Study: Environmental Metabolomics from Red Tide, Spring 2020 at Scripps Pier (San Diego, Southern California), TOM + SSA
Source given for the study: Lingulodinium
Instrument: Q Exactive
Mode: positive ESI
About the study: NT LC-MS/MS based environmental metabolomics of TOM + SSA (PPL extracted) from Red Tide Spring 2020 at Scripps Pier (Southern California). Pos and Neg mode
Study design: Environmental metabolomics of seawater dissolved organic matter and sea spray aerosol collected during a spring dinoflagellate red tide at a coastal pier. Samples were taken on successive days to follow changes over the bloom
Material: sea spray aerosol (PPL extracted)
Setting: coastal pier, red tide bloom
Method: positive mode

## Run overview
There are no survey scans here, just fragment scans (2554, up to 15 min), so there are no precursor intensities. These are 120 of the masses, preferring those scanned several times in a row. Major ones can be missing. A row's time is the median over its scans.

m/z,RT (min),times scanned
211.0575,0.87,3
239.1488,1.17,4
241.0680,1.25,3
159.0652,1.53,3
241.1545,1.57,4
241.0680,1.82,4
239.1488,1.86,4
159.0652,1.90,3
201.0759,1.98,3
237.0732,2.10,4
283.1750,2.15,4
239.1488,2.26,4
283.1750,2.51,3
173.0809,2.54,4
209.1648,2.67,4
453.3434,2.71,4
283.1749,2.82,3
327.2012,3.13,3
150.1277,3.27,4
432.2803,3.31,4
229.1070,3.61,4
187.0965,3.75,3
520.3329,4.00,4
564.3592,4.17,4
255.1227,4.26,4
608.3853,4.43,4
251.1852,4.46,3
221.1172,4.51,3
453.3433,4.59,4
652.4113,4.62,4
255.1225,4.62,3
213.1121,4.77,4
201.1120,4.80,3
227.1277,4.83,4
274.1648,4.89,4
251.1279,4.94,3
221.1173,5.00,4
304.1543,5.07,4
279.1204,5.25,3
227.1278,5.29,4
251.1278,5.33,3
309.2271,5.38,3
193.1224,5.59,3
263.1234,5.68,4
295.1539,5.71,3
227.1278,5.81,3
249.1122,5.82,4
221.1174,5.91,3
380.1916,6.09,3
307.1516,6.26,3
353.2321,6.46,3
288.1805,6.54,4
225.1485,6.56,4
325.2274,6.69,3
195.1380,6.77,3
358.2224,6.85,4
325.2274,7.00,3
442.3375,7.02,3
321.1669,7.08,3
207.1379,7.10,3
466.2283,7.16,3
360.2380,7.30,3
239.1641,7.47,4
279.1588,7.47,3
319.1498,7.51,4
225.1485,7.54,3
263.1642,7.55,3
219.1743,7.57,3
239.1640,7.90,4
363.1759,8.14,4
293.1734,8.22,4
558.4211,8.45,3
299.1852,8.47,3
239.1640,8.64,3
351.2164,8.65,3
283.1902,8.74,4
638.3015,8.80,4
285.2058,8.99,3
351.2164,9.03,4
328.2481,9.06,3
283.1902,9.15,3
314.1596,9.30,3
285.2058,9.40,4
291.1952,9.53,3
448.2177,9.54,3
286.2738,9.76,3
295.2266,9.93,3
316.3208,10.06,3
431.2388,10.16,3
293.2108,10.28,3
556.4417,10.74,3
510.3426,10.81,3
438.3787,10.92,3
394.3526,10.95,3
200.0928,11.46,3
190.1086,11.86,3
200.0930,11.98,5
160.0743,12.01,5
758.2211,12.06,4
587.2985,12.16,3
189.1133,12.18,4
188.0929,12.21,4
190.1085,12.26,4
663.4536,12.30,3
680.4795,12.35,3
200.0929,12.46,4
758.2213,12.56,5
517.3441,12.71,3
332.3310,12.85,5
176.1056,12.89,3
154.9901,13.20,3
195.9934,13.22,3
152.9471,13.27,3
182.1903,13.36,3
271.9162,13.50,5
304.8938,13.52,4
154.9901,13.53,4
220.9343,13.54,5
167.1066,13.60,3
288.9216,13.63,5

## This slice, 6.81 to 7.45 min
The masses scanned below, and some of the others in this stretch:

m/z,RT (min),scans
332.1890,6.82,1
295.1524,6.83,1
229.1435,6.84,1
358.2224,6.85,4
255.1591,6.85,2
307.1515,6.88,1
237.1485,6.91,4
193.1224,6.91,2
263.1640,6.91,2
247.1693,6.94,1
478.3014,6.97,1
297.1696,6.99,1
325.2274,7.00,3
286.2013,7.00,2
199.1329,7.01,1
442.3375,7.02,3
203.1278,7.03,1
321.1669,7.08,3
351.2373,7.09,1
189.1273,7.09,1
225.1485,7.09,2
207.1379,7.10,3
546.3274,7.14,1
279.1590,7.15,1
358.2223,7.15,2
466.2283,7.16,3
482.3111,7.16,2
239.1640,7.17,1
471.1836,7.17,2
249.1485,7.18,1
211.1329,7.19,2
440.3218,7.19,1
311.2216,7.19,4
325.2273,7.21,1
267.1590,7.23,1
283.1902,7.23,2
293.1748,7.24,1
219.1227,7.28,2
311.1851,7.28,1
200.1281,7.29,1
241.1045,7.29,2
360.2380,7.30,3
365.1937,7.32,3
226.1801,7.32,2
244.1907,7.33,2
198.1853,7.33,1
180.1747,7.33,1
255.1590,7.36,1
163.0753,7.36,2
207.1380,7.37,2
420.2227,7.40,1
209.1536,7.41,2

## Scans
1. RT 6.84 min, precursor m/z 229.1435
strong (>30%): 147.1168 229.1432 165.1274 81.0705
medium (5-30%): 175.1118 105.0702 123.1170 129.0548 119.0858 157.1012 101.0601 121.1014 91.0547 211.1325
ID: Tentative: FA 12:2;O2 (C12H20O4, [M+H]+). Only the carbons, unsaturation and extra oxygens of the chain are known.
Peak assignments:
- 81.0705 = C6H9+
- 91.0547 = C7H7+
- 101.0601 = C5H9O2+
- 105.0702 = C8H9+
- 119.0858 = C9H11+
- 123.1170 = C9H15+
- 147.1168 = C11H15+
- 157.1012 = C12H13+
- 165.1274 = C11H17O+ (loss of CH2O2 + H2O)
- 175.1118 = C12H15O+ (loss of 3 H2O)
- 229.1432 = precursor

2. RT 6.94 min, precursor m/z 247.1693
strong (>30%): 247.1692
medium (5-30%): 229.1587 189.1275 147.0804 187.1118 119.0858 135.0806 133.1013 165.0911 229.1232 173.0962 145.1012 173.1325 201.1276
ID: Composition C16H23O2+; not identified further. (p = 1.00).
Peak assignments:
- 119.0858 = C9H11+
- 145.1012 = C11H13+
- 147.0804 = C10H11O+
- 165.0911 = C10H13O2+ (loss of C6H10)
- 173.0962 = C12H13O+ (loss of C4H10O)
- 173.1325 = C13H17+ (loss of C3H6O2)
- 187.1118 = C13H15O+ (loss of C3H8O)
- 189.1275 = C13H17O+ (loss of C3H6O)
- 201.1276 = C14H17O+ (loss of C2H6O)
- 229.1587 = C16H21O+ (loss of H2O)
- 247.1692 = precursor

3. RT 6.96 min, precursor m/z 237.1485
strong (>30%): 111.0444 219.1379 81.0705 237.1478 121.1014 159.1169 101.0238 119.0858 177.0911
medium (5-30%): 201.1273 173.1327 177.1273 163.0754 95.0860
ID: Composition C14H21O3+; not identified further. (p = 1.00).
Peak assignments:
- 81.0705 = C6H9+
- 95.0860 = C7H11+
- 101.0238 = C4H5O3+
- 111.0444 = C6H7O2+
- 119.0858 = C9H11+
- 159.1169 = C12H15+ (loss of C2H6O3)
- 163.0754 = C10H11O2+ (loss of C4H10O)
- 173.1327 = C13H17+ (loss of CH2O2 + H2O)
- 177.0911 = C11H13O2+ (loss of C3H8O)
- 177.1273 = C12H17O+ (loss of C2H4O2)
- 201.1273 = C14H17O+ (loss of 2 H2O)
- 219.1379 = C14H19O2+ (loss of H2O)
- 237.1478 = precursor

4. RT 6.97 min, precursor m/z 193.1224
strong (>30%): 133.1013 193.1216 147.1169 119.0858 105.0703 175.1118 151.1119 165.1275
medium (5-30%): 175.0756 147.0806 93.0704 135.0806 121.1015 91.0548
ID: Comes out with scan 1, and the two masses fit one molecule, C12H20O4, as [M+H]+ there and [M+H-2H2O]+ here. The ion is then C12H17O2+.
Peak assignments:
- 91.0548 = C7H7+
- 93.0704 = C7H9+
- 105.0703 = C8H9+ (loss of C4H8O2)
- 119.0858 = C9H11+ (loss of C3H6O2)
- 147.0806 = C10H11O+ (loss of C2H6O)
- 147.1169 = C11H15+ (loss of CH2O2)
- 151.1119 = C10H15O+ (loss of C2H2O)
- 165.1275 = C11H17O+ (loss of CO)
- 175.1118 = C12H15O+ (loss of H2O)
- 193.1216 = precursor

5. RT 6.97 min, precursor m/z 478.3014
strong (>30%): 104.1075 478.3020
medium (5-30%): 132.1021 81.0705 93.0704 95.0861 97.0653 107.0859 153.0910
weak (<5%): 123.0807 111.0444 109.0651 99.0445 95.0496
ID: Best ion formula, uncertain: C23H44NO9+. The call may need more than this one scan. (p = 0.64).
Peak assignments:
- 81.0705 = C6H9+
- 93.0704 = C7H9+
- 95.0496 = C6H7O+
- 95.0861 = C7H11+
- 97.0653 = C6H9O+
- 99.0445 = C5H7O2+
- 107.0859 = C8H11+
- 109.0651 = C7H9O+
- 111.0444 = C6H7O2+
- 153.0910 = C9H13O2+
- 478.3020 = precursor

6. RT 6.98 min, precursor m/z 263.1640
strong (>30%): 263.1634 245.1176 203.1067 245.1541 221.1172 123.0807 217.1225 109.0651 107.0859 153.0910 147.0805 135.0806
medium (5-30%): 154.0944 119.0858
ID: Composition C16H23O3+; not identified further. (p = 0.99).
Peak assignments:
- 107.0859 = C8H11+
- 109.0651 = C7H9O+
- 119.0858 = C9H11+
- 147.0805 = C10H11O+
- 153.0910 = C9H13O2+
- 203.1067 = C13H15O2+ (loss of C3H8O)
- 217.1225 = C14H17O2+ (loss of C2H6O)
- 221.1172 = C13H17O3+ (loss of C3H6)
- 245.1541 = C16H21O2+ (loss of H2O)
- 263.1634 = precursor

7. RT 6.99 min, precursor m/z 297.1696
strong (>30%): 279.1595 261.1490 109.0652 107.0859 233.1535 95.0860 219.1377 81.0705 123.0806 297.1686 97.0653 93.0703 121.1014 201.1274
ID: Composition C16H25O5+; not identified further. (p = 0.97).
Peak assignments:
- 81.0705 = C6H9+
- 93.0703 = C7H9+
- 95.0860 = C7H11+
- 97.0653 = C6H9O+
- 107.0859 = C8H11+
- 109.0652 = C7H9O+
- 201.1274 = C14H17O+
- 219.1377 = C14H19O2+ (loss of C2H6O3)
- 233.1535 = C15H21O2+ (loss of CH2O2 + H2O)
- 261.1490 = C16H21O3+ (loss of 2 H2O)
- 279.1595 = C16H23O4+ (loss of H2O)
- 297.1686 = precursor

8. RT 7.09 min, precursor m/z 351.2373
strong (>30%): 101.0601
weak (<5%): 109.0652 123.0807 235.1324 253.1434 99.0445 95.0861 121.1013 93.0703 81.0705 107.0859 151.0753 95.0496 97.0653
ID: Tentative formulas, best first: C17H35O7+ 0.84. Top candidate: [M+H]+ of C17H34O7. Under C17H35O7+: peaks explained: 109.0652 C7H9O+, 101.0601 C5H9O2+.

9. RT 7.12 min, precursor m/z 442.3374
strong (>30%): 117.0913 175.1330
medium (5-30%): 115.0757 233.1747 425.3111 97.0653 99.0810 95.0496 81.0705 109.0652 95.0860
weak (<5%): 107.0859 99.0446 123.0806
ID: Likely PPG (7), CC(O)COC(C)COC(C)COC(C)COC(C)COC(C)COC(C)CO or a close isomer (C21H44O8, [M+NH4]+). (p = 0.79). Likely class: Organooxygen compounds.
Peak assignments:
- 81.0705 = C6H9+
- 95.0496 = C6H7O+
- 95.0860 = C7H11+
- 97.0653 = C6H9O+
- 99.0446 = C5H7O2+
- 99.0810 = C6H11O+
- 107.0859 = C8H11+
- 109.0652 = C7H9O+
- 115.0757 = C6H11O2+
- 117.0913 = C6H13O2+
- 175.1330 = C9H19O3+
- 233.1747 = C12H25O4+
- 425.3111 = C21H45O8+ (loss of NH3)
Structure candidates for C21H44O8 [M+NH4]+, most likely first:
- PPG (7), CC(O)COC(C)COC(C)COC(C)COC(C)COC(C)COC(C)CO 43%
- OCCCOCCCOCCCOCCCOCCCOCCCOCCCO 10%
- CC(O)COCC(C)OCC(C)OCC(C)OCC(C)OCC(C)OCC(C)O 7%
- not listed 40%

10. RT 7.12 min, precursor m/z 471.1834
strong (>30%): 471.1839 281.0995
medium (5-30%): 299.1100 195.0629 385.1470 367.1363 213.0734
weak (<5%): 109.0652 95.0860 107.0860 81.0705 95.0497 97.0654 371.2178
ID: [M+Na]+ of C20H32O11, probably CC(O)CC(=O)OC(C)CC(=O)OC(C)CC(=O)OC(C)CC(=O)OC(C)CC(=O)O. (p = 0.75). Likely class: Carboxylic acids and derivatives.
Peak assignments:
- 81.0705 = C6H9+
- 95.0497 = C6H7O+
- 95.0860 = C7H11+
- 97.0654 = C6H9O+
- 107.0860 = C8H11+
- 109.0652 = C7H9O+
- 195.0629 = C8H12NaO4+
- 213.0734 = C8H14NaO5+
- 281.0995 = C12H18NaO6+
- 299.1100 = C12H20NaO7+
- 367.1363 = C16H24NaO8+
- 385.1470 = C16H26NaO9+ (loss of C4H6O2)
- 471.1839 = precursor
Structure candidates for C20H32O11 [M+Na]+, most likely first:
- CC(O)CC(=O)OC(C)CC(=O)OC(C)CC(=O)OC(C)CC(=O)OC(C)CC(=O)O 75%
- not listed 25%

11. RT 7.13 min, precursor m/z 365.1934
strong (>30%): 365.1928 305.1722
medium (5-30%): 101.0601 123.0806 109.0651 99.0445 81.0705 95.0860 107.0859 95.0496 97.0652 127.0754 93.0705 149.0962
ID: C18H30NaO6+; most likely C18H30O6 as [M+Na]+. No structure assigned. (p = 0.78).
Peak assignments:
- 81.0705 = C6H9+
- 93.0705 = C7H9+
- 95.0496 = C6H7O+
- 95.0860 = C7H11+
- 97.0652 = C6H9O+
- 99.0445 = C5H7O2+
- 101.0601 = C5H9O2+
- 107.0859 = C8H11+
- 109.0651 = C7H9O+
- 127.0754 = C7H11O2+
- 305.1722 = C16H26NaO4+ (loss of C2H4O2)
- 365.1928 = precursor

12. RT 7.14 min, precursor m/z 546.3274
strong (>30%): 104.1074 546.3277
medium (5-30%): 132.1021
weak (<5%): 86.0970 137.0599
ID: Small ions: 132.1021 C6H14NO2+, 104.1074 C5H14NO+. Tentative formulas, best first: C27H48NO10+ 0.82; C28H52NO5S2+ 0.09.

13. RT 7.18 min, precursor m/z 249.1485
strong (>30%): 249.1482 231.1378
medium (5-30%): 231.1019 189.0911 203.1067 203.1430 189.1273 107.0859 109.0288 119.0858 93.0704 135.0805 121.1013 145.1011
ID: C15H21O3+; most likely C15H20O3 as [M+H]+. No structure assigned. (p = 0.85).
Peak assignments:
- 93.0704 = C7H9+
- 107.0859 = C8H11+
- 109.0288 = C6H5O2+
- 119.0858 = C9H11+
- 145.1011 = C11H13+
- 189.0911 = C12H13O2+ (loss of C3H8O)
- 189.1273 = C13H17O+ (loss of C2H4O2)
- 203.1067 = C13H15O2+ (loss of C2H6O)
- 203.1430 = C14H19O+ (loss of CH2O2)
- 231.1378 = C15H19O2+ (loss of H2O)
- 249.1482 = precursor
Structure candidates for C15H20O3 [M+H]+, most likely first:
- parthenolide, C=C1C(=O)OC2C1CCC(C)=CCCC1(C)OC21 16%
- Glechomafuran, Cc1coc2c1CC1OC1(C)CCC1OC1(C)C2 5%
- CC12COC3c4cocc4CC(C)(O)C(C1)C3C2 5%
- not listed 74%

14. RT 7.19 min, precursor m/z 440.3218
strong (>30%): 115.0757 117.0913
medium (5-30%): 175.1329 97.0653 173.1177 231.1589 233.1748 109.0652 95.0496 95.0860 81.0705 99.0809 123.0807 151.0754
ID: C21H46NO8+; most likely C21H42O8 as [M+NH4]+. No structure assigned. (p = 0.82).
Peak assignments:
- 81.0705 = C6H9+
- 95.0496 = C6H7O+
- 95.0860 = C7H11+
- 97.0653 = C6H9O+
- 99.0809 = C6H11O+
- 109.0652 = C7H9O+
- 115.0757 = C6H11O2+
- 117.0913 = C6H13O2+
- 151.0754 = C9H11O2+
- 173.1177 = C9H17O3+
- 175.1329 = C9H19O3+
- 231.1589 = C12H23O4+
- 233.1748 = C12H25O4+

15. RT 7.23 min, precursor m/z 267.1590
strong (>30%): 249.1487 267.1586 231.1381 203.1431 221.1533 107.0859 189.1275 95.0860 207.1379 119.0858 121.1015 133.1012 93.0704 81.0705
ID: Composition C15H23O4+; not identified further. (p = 1.00).
Peak assignments:
- 81.0705 = C6H9+
- 93.0704 = C7H9+
- 95.0860 = C7H11+
- 107.0859 = C8H11+
- 119.0858 = C9H11+
- 189.1275 = C13H17O+ (loss of C2H6O3)
- 203.1431 = C14H19O+ (loss of CH2O2 + H2O)
- 207.1379 = C13H19O2+ (loss of C2H4O2)
- 221.1533 = C14H21O2+ (loss of CH2O2)
- 231.1381 = C15H19O2+ (loss of 2 H2O)
- 249.1487 = C15H21O3+ (loss of H2O)
- 267.1586 = precursor

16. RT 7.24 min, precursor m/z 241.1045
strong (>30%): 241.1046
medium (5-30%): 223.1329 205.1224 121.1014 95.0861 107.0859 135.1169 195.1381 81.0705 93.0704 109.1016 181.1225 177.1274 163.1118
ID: Best ion formula, uncertain: C10H18NaO5+. (p = 0.59).
Peak assignments:
- 81.0705 = C6H9+
- 93.0704 = C7H9+
- 95.0861 = C7H11+
- 107.0859 = C8H11+
- 109.1016 = C8H13+
- 241.1046 = precursor

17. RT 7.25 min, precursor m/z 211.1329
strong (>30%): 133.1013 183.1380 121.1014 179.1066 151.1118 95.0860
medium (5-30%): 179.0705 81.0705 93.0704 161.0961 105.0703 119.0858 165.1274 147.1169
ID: Composition C12H19O3+; not identified further. (p = 1.00).
Peak assignments:
- 81.0705 = C6H9+
- 93.0704 = C7H9+
- 95.0860 = C7H11+
- 105.0703 = C8H9+
- 119.0858 = C9H11+ (loss of C3H8O3)
- 147.1169 = C11H15+ (loss of CH2O2 + H2O)
- 151.1118 = C10H15O+ (loss of C2H4O2)
- 161.0961 = C11H13O+
- 165.1274 = C11H17O+ (loss of CH2O2)
- 179.1066 = C11H15O2+ (loss of CH4O)
- 183.1380 = C11H19O2+ (loss of CO)

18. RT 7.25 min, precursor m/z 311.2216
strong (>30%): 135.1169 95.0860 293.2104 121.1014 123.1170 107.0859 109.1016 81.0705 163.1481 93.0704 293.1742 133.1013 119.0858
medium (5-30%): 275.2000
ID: Composition C18H31O4+; not identified further. (p = 0.99).
Peak assignments:
- 81.0705 = C6H9+
- 93.0704 = C7H9+
- 95.0860 = C7H11+
- 107.0859 = C8H11+
- 109.1016 = C8H13+
- 119.0858 = C9H11+
- 123.1170 = C9H15+
- 135.1169 = C10H15+
- 163.1481 = C12H19+
- 275.2000 = C18H27O2+ (loss of 2 H2O)

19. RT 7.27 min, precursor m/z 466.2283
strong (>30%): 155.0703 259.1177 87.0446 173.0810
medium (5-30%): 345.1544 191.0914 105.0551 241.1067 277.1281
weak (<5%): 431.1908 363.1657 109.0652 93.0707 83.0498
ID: Appears at about the same time as scan 10, and the two masses fit one molecule, C20H32O11, as [M+Na]+ there and [M+NH4]+ here. [M+NH4]+ of C20H32O11, probably CC(O)CC(=O)OC(C)CC(=O)OC(C)CC(=O)OC(C)CC(=O)OC(C)CC(=O)O. (p = 0.73). Likely class: Carboxylic acids and derivatives.
Peak assignments:
- 87.0446 = C4H7O2+
- 105.0551 = C4H9O3+
- 155.0703 = C8H11O3+
- 173.0810 = C8H13O4+
- 191.0914 = C8H15O5+
- 241.1067 = C12H17O5+
- 259.1177 = C12H19O6+
- 277.1281 = C12H21O7+
- 345.1544 = C16H25O8+
- 431.1908 = C20H31O10+ (loss of H2O + NH3)
Structure candidates for C20H32O11 [M+NH4]+, most likely first:
- CC(O)CC(=O)OC(C)CC(=O)OC(C)CC(=O)OC(C)CC(=O)OC(C)CC(=O)O 73%
- not listed 27%

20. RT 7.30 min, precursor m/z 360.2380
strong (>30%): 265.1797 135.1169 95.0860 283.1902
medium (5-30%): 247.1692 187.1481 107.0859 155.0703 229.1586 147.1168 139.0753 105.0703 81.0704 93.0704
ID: Comes out with scan 11, and the two masses fit one molecule, C18H30O6, as [M+Na]+ there and [M+NH4]+ here. So this ion is probably C18H34NO6+.
Peak assignments:
- 81.0704 = C6H9+
- 93.0704 = C7H9+
- 95.0860 = C7H11+
- 105.0703 = C8H9+
- 107.0859 = C8H11+
- 135.1169 = C10H15+
- 139.0753 = C8H11O2+
- 147.1168 = C11H15+
- 155.0703 = C8H11O3+
- 187.1481 = C14H19+
- 229.1586 = C16H21O+
- 247.1692 = C16H23O2+
- 265.1797 = C16H25O3+
- 283.1902 = C16H27O4+ (loss of C2H7NO2)

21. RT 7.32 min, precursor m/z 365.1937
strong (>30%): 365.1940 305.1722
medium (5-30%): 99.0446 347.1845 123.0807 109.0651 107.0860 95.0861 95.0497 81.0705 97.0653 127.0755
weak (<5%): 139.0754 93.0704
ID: C18H30NaO6+; most likely C18H30O6 as [M+Na]+. No structure assigned. (p = 0.97).
Peak assignments:
- 81.0705 = C6H9+
- 93.0704 = C7H9+
- 95.0497 = C6H7O+
- 95.0861 = C7H11+
- 97.0653 = C6H9O+
- 99.0446 = C5H7O2+
- 107.0860 = C8H11+
- 109.0651 = C7H9O+
- 127.0755 = C7H11O2+
- 139.0754 = C8H11O2+
- 305.1722 = C16H26NaO4+ (loss of C2H4O2)
- 347.1845 = C18H28NaO5+ (loss of H2O)
- 365.1940 = precursor

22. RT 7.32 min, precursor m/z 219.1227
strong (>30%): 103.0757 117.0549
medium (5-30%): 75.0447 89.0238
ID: C10H19O5+; most likely C10H18O5 as [M+H]+. No structure assigned. (p = 0.96).
Peak assignments:
- 75.0447 = C3H7O2+
- 89.0238 = C3H5O3+
- 103.0757 = C5H11O2+
- 117.0549 = C5H9O3+
Structure candidates for C10H18O5 [M+H]+, most likely first:
- diethyl 2-ethoxy-2-methylpropanedioate, CCOC(=O)C(C)(OCC)C(=O)OCC 8%
- ethyl 4,4-diethoxy-2-oxobutanoate, CCOC(=O)C(=O)CC(OCC)OCC 7%
- ethyl 4,4-diethoxy-3-oxobutanoate, CCOC(=O)CC(=O)C(OCC)OCC 4%
- not listed 81%

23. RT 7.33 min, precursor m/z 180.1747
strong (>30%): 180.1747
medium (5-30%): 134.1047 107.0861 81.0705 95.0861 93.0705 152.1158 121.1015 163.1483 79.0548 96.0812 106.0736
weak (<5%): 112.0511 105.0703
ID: Composition C12H22N+; not identified further. Possibly formed in the source. (p = 0.99).
Peak assignments:
- 79.0548 = C6H7+
- 81.0705 = C6H9+ (loss of C6H13N)
- 93.0705 = C7H9+ (loss of C5H13N)
- 95.0861 = C7H11+ (loss of C5H11N)
- 96.0812 = C6H10N+ (loss of C6H12)
- 107.0861 = C8H11+ (loss of C4H11N)
- 163.1483 = C12H19+ (loss of NH3)
- 180.1747 = precursor

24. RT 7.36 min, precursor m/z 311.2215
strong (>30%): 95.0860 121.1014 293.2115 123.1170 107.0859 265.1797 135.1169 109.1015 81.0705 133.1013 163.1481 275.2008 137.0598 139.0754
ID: C18H31O4+; most likely C18H30O4 as [M+H]+. No structure assigned. (p = 0.72).
Peak assignments:
- 81.0705 = C6H9+
- 95.0860 = C7H11+
- 107.0859 = C8H11+
- 109.1015 = C8H13+
- 123.1170 = C9H15+
- 135.1169 = C10H15+
- 137.0598 = C8H9O2+
- 139.0754 = C8H11O2+
- 163.1481 = C12H19+
- 265.1797 = C16H25O3+ (loss of C2H6O)
- 275.2008 = C18H27O2+ (loss of 2 H2O)
- 293.2115 = C18H29O3+ (loss of H2O)

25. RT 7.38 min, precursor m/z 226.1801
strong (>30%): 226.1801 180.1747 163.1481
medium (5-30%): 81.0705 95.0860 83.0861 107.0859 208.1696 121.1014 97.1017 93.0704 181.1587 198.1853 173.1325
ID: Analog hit: Brassylic acid | O=C(O)CCCCCCCCCCCC(=O)O | [M+H-H2O]+ | delta -0.9840 | +HN -O. 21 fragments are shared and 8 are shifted. Ion formula C13H24NO2+. Treat the relationship as a lead only.
Peak assignments:
- 81.0705 = C6H9+
- 83.0861 = C6H11+
- 93.0704 = C7H9+
- 95.0860 = C7H11+
- 97.1017 = C7H13+
- 107.0859 = C8H11+
- 163.1481 = C12H19+ (loss of CH5NO2)
- 173.1325 = C13H17+ (loss of 2 H2O + NH3)
- 180.1747 = C12H22N+ (loss of CH2O2)
- 181.1587 = C12H21O+ (loss of CH3NO)
- 208.1696 = C13H22NO+ (loss of H2O)
- 226.1801 = precursor

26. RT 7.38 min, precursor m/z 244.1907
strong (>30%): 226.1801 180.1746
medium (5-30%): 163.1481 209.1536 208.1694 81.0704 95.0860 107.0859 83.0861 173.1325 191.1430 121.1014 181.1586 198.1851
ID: Composition C13H26NO3+; not identified further. (p = 1.00). Likely class: Fatty Acyls.
Peak assignments:
- 81.0704 = C6H9+
- 83.0861 = C6H11+
- 95.0860 = C7H11+
- 107.0859 = C8H11+
- 163.1481 = C12H19+
- 173.1325 = C13H17+
- 180.1746 = C12H22N+ (loss of CH2O2 + H2O)
- 181.1586 = C12H21O+ (loss of CH5NO2)
- 191.1430 = C13H19O+ (loss of 2 H2O + NH3)
- 198.1851 = C12H24NO+ (loss of CH2O2)
- 208.1694 = C13H22NO+ (loss of 2 H2O)
- 209.1536 = C13H21O2+ (loss of H2O + NH3)
- 226.1801 = C13H24NO2+ (loss of H2O)

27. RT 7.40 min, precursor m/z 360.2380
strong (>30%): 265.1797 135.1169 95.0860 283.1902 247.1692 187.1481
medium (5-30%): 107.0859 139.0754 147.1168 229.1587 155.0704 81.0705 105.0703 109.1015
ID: This mass peaks at the same time as that of scan 11, and together they fit one molecule, C18H30O6, as [M+Na]+ there and [M+NH4]+ here. The ion is then C18H34NO6+.
Peak assignments:
- 81.0705 = C6H9+
- 95.0860 = C7H11+
- 105.0703 = C8H9+
- 107.0859 = C8H11+
- 109.1015 = C8H13+
- 135.1169 = C10H15+
- 139.0754 = C8H11O2+
- 147.1168 = C11H15+
- 155.0704 = C8H11O3+
- 187.1481 = C14H19+
- 229.1587 = C16H21O+
- 247.1692 = C16H23O2+
- 265.1797 = C16H25O3+
- 283.1902 = C16H27O4+ (loss of C2H7NO2)

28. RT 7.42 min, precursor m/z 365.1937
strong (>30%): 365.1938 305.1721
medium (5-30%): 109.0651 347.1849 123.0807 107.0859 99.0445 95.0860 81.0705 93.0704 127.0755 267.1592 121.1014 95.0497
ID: C18H30NaO6+; most likely C18H30O6 as [M+Na]+. No structure assigned. (p = 0.78).
Peak assignments:
- 81.0705 = C6H9+
- 93.0704 = C7H9+
- 95.0497 = C6H7O+
- 95.0860 = C7H11+
- 99.0445 = C5H7O2+
- 107.0859 = C8H11+
- 109.0651 = C7H9O+
- 127.0755 = C7H11O2+
- 267.1592 = C15H23O4+ (loss of C3H7NaO2)
- 305.1721 = C16H26NaO4+ (loss of C2H4O2)
- 347.1849 = C18H28NaO5+ (loss of H2O)
- 365.1938 = precursor

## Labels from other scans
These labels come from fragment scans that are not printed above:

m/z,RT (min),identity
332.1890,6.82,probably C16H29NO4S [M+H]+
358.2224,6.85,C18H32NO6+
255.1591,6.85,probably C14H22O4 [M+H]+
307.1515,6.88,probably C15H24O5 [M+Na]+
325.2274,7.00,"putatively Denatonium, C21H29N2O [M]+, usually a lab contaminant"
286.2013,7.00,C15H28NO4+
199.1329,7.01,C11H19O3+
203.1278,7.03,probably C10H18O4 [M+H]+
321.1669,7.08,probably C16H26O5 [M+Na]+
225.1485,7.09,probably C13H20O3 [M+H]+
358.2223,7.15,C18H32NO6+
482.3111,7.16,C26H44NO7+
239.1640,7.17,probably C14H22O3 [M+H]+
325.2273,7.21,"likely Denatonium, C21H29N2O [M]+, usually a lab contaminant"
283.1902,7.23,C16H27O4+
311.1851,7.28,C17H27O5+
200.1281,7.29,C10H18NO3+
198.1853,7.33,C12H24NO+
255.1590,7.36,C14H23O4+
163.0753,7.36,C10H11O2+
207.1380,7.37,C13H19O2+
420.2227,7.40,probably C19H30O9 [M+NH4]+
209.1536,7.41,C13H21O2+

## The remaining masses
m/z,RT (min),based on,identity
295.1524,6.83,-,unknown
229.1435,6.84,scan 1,"tentatively FA 12:2;O2 or an isomer, C12H20O4 [M+H]+"
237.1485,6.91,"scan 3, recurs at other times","C14H21O3+ (perhaps background, or a peak's tail)"
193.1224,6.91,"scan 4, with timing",probably [M+H-2H2O]+ of the molecule that gives 229.1435 (tentatively FA 12:2;O2 or an isomer)
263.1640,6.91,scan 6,C16H23O3+
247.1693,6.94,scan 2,C16H23O2+
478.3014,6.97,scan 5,tentatively C23H44NO9+
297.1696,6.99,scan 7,C16H25O5+
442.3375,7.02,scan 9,"likely PPG (7) or an isomer, C21H44O8 [M+NH4]+, usually a lab contaminant"
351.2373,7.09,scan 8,unknown
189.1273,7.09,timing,probably [M+H-2H2O]+ of the molecule that gives 225.1485 (C13H20O3)
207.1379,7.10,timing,probably [M+H-H2O]+ of the molecule that gives 225.1485 (C13H20O3)
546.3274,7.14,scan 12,unknown
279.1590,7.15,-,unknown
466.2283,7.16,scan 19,"likely CC(O)CC(=O)OC(C)CC(=O)OC(C)CC(=O)OC(C)CC(=O)OC(C)CC(=O)O, C20H32O11 [M+NH4]+"
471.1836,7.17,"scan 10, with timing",probably [M+Na]+ of the molecule that gives 466.2283 (C20H32O11)
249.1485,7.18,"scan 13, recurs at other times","probably C15H20O3 [M+H]+ (perhaps background, or a peak's tail)"
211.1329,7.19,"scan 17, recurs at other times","C12H19O3+ (perhaps background, or a peak's tail)"
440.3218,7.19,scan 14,probably C21H42O8 [M+NH4]+
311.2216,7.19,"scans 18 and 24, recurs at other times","probably C18H30O4 [M+H]+ (perhaps background, or a peak's tail)"
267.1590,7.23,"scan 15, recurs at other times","C15H23O4+ (perhaps background, or a peak's tail)"
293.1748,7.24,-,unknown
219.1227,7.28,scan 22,probably C10H18O5 [M+H]+
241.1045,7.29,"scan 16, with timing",probably [M+Na]+ of the molecule that gives 219.1227 (C10H18O5)
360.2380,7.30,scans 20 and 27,probably C18H30O6 [M+NH4]+
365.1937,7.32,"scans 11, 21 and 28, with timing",probably [M+Na]+ of the molecule that gives 360.2380 (C18H30O6)
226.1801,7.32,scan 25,C13H24NO2+
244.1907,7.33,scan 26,C13H26NO3+
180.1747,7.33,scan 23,C12H22N+

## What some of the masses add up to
- At 6.84 min, 2 masses probably come from one molecule, tentatively FA 12:2;O2 or an isomer (C12H20O4): 229.1435 [M+H]+ and 193.1224 [M+H-2H2O]+.
- At 7.09 min, 3 masses probably come from one molecule, C13H20O3: 225.1485 [M+H]+, 207.1379 [M+H-H2O]+ and 189.1273 [M+H-2H2O]+.
- At 7.16 min, 2 masses probably come from one molecule, likely CC(O)CC(=O)OC(C)CC(=O)OC(C)CC(=O)OC(C)CC(=O)OC(C)CC(=O)O (C20H32O11): 466.2283 [M+NH4]+ and 471.1836 [M+Na]+.
- At 7.28 min, 2 masses probably come from one molecule, C10H18O5: 219.1227 [M+H]+ and 241.1045 [M+Na]+.
- At 7.30 min, 2 masses probably come from one molecule, C18H30O6: 360.2380 [M+NH4]+ and 365.1937 [M+Na]+.